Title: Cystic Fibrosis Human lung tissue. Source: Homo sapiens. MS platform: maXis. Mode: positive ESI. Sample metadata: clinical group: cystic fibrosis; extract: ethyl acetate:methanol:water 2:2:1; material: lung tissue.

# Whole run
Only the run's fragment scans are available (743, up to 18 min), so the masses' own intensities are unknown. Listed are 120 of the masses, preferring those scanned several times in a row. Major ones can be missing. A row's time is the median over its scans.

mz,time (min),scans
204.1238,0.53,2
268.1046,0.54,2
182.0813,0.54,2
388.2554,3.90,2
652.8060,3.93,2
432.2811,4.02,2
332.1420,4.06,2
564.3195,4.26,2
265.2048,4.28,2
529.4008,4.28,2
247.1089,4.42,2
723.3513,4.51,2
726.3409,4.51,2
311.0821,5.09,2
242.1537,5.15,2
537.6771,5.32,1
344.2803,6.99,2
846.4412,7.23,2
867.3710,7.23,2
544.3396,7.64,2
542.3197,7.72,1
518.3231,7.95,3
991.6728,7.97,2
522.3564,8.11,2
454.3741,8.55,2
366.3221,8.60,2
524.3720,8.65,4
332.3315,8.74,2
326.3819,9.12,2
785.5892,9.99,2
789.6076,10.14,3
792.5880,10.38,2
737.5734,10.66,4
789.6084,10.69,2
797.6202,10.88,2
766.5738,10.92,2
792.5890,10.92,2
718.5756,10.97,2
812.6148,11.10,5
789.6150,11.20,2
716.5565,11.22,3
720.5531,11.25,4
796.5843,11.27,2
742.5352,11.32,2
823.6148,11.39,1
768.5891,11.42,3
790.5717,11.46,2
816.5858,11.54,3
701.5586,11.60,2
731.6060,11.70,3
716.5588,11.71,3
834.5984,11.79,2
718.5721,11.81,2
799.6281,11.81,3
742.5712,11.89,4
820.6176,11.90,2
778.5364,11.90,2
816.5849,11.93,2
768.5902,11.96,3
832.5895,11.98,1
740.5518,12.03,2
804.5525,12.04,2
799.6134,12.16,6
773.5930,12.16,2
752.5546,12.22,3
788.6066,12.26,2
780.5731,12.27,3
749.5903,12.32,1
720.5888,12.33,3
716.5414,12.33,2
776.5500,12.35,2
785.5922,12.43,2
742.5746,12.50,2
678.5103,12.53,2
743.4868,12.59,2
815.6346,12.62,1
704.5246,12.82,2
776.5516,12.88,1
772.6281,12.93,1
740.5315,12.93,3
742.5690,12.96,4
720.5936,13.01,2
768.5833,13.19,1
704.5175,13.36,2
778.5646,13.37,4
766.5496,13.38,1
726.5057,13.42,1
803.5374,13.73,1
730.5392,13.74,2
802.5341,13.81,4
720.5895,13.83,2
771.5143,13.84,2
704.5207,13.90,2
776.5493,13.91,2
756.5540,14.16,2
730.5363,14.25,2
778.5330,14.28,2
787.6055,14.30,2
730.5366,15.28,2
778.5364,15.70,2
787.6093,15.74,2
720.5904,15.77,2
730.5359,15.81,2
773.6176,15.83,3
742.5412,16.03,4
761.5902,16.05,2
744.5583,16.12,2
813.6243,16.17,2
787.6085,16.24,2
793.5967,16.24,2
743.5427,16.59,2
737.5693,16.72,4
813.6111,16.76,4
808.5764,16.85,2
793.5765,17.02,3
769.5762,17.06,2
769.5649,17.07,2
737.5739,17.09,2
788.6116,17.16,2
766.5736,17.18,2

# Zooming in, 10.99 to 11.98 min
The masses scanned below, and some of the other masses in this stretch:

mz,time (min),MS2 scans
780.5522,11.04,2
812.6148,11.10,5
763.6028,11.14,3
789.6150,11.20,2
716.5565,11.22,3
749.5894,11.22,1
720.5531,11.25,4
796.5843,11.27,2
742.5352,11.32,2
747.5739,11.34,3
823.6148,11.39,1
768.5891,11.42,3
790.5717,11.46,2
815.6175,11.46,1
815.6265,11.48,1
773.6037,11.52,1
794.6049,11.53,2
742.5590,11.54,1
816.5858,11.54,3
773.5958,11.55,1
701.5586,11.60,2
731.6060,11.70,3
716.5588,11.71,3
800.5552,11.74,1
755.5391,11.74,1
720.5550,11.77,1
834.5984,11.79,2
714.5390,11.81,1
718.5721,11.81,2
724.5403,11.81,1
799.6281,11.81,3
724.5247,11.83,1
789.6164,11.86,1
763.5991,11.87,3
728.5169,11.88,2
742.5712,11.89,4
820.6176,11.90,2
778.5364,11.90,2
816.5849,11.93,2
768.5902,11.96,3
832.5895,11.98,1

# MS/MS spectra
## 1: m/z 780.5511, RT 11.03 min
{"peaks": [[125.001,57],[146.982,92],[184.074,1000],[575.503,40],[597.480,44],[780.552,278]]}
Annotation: Best ion formula, uncertain: C42H80NNaO8P+. Likely class: Glycerophospholipids.
Peaks:
146.982 C2H5NaO4P+
780.552 C42H80NNaO8P+ precursor

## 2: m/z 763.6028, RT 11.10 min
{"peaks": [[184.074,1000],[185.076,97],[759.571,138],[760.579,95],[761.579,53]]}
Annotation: Tentatively the lipid PC 34:0 (C42H84NO8P, [M+H]+). What was isolated is the M+1 isotope of that ion.

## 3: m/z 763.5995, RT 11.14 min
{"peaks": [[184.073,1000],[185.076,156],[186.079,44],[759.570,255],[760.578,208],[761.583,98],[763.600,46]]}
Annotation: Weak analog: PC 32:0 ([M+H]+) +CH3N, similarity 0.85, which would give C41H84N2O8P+.

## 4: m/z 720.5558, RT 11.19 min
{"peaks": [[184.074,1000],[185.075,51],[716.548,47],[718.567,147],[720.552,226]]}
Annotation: phosphatidylcholine; PC 31:0; C39H78NO8P; [M+H]+. Only the total of carbons and double bonds is known.

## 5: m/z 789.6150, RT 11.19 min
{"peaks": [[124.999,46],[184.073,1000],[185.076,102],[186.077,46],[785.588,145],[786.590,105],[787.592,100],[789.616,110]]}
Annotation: Likely the lipid PC 36:1 (C44H86NO8P, [M+H]+). What was isolated is the M+1 isotope of that ion.

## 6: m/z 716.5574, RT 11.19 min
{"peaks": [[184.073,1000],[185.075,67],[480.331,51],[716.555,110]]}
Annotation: Likely the lipid PC O-32:2 (C40H78NO7P, [M+H]+).

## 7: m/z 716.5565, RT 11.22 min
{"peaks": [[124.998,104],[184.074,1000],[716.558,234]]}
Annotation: Likely the lipid PC O-32:2 (C40H78NO7P, [M+H]+).

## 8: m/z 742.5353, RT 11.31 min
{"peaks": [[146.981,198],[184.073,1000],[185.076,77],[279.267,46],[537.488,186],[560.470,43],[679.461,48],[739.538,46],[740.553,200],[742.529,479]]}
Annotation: Appears at about the same time as scan 4, and together they fit one molecule, C39H78NO8P, as [M+H]+ there and [M+Na]+ here. That would make the ion C39H78NNaO8P+.
Peaks:
146.981 C2H5NaO4P+
742.529 C39H78NNaO8P+ precursor

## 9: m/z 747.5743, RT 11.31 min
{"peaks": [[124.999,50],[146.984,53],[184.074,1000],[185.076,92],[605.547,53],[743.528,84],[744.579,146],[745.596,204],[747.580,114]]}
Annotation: Likely the lipid PC 33:1 (C41H80NO8P, [M+H]+). What was isolated is the M+1 isotope of that ion.

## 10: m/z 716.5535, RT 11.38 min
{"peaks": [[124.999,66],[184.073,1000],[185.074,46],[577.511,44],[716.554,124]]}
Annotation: Likely formula C40H78NO7P ([M+H]+, ion C40H79NO7P+). Likely class: Glycerophospholipids.

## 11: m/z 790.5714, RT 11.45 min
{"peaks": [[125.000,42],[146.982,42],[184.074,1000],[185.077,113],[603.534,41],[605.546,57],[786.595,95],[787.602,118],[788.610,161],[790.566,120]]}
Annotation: Likely formula C42H80NO10P ([M+H]+, ion C42H81NO10P+). Likely class: Glycerophospholipids.

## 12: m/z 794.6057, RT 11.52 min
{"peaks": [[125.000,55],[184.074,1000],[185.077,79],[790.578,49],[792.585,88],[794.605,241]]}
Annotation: Best ion formula, uncertain: C46H85NO7P+. Likely class: Glycerophospholipids.

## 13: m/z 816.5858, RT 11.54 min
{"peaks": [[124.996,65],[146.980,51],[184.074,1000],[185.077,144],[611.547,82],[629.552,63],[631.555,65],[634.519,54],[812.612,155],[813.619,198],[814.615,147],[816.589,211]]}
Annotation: Tentatively the lipid PC 36:3;O2 (C44H82NO10P, [M+H]+).
Peaks:
629.552 C41H73O4+ (loss of C3H10NO6P)

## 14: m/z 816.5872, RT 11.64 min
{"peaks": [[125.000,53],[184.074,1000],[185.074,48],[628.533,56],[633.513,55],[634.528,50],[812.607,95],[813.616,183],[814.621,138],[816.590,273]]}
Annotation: Best ion formula, uncertain: C46H84NNaO7P+. This scan alone may not settle the call.

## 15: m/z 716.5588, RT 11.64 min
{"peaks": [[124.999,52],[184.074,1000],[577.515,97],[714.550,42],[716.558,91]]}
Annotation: Likely formula C40H78NO7P ([M+H]+, ion C40H79NO7P+). Likely class: Glycerophospholipids.

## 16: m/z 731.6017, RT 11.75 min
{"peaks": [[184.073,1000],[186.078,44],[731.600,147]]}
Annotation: Composition C41H84N2O6P+; not identified further. Likely class: Sphingolipids. This scan alone may not settle the call.

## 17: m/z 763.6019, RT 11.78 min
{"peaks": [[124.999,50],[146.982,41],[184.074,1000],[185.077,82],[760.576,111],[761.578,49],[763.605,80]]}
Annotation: Tentatively the lipid PC 34:0 (C42H84NO8P, [M+H]+). What was isolated is the M+1 isotope of that ion.

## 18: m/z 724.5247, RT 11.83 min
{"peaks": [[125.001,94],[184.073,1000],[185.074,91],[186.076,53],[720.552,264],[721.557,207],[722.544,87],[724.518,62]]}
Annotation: Best ion formula, uncertain: C41H75NO7P+.

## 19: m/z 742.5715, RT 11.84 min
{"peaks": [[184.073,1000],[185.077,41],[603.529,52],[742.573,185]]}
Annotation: Best ion formula, uncertain: C42H81NO7P+. This scan alone may not settle the call.

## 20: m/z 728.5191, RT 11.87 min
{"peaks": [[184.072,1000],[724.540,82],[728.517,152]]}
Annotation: Likely the lipid PC 32:3 (C40H74NO8P, [M+H]+).

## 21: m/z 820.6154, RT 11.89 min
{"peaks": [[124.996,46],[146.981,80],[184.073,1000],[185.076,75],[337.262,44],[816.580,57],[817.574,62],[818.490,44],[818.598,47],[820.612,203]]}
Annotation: Best ion formula, uncertain: C48H87NO7P+. This scan alone may not settle the call.

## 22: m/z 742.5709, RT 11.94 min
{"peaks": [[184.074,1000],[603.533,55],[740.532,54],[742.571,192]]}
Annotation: Best ion formula, uncertain: C42H81NO7P+. This scan alone may not settle the call.

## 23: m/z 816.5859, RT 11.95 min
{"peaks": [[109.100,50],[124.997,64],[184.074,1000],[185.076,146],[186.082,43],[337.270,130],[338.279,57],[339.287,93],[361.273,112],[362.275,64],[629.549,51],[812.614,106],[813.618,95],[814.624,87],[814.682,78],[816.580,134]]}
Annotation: Best ion formula, uncertain: C44H83NO10P+. This scan alone may not settle the call.
Peaks:
109.100 C8H13+
338.279 C17H41NO3P+
339.287 C21H39O3+
361.273 C23H37O3+
816.580 C44H83NO10P+ precursor

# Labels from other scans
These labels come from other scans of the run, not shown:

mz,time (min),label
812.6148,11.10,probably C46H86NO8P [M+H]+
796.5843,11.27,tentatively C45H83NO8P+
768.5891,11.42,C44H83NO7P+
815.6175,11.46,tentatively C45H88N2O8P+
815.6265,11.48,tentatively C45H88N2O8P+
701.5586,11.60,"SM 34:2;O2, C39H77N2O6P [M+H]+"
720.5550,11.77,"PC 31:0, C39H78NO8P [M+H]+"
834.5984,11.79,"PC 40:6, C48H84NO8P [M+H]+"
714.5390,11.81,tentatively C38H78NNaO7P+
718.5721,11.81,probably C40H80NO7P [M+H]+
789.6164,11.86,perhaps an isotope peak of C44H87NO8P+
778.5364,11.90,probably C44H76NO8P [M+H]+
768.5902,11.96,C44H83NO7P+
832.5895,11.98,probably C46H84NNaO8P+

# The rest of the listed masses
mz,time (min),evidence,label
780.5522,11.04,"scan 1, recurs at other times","tentatively C42H80NNaO8P+ (perhaps background, or a peak's tail)"
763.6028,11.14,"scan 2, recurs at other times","perhaps an isotope peak of C42H85NO8P+ (perhaps background, or a peak's tail)"
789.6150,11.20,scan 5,perhaps an isotope peak of C44H87NO8P+
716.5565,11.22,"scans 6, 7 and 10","likely PC O-32:2, C40H78NO7P [M+H]+"
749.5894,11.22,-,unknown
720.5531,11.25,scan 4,"PC 31:0, C39H78NO8P [M+H]+"
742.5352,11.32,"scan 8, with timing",probably [M+Na]+ of the molecule that gives 720.5531 (PC 31:0)
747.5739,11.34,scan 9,perhaps an isotope peak of C41H81NO8P+
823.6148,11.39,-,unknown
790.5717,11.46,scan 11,probably C42H80NO10P [M+H]+
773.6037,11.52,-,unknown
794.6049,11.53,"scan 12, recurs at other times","tentatively C46H85NO7P+ (perhaps background, or a peak's tail)"
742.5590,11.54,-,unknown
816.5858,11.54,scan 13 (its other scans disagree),"tentatively PC 36:3;O2, C44H82NO10P [M+H]+"
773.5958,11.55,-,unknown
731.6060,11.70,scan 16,probably C41H84N2O6P+
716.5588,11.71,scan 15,probably C40H78NO7P [M+H]+
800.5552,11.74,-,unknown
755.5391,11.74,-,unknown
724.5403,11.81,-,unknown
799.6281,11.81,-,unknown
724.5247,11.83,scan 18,tentatively C41H75NO7P+
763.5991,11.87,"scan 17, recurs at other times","perhaps an isotope peak of C42H85NO8P+ (perhaps background, or a peak's tail)"
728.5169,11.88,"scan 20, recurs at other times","likely PC 32:3, C40H74NO8P [M+H]+ (perhaps background, or a peak's tail)"
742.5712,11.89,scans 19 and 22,tentatively C42H81NO7P+
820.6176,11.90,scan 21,tentatively C48H87NO7P+
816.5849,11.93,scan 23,tentatively C44H83NO10P+

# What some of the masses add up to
- At 11.25 min, 2 masses probably come from one molecule, PC 31:0 (C39H78NO8P): 720.5531 [M+H]+ and 742.5352 [M+Na]+.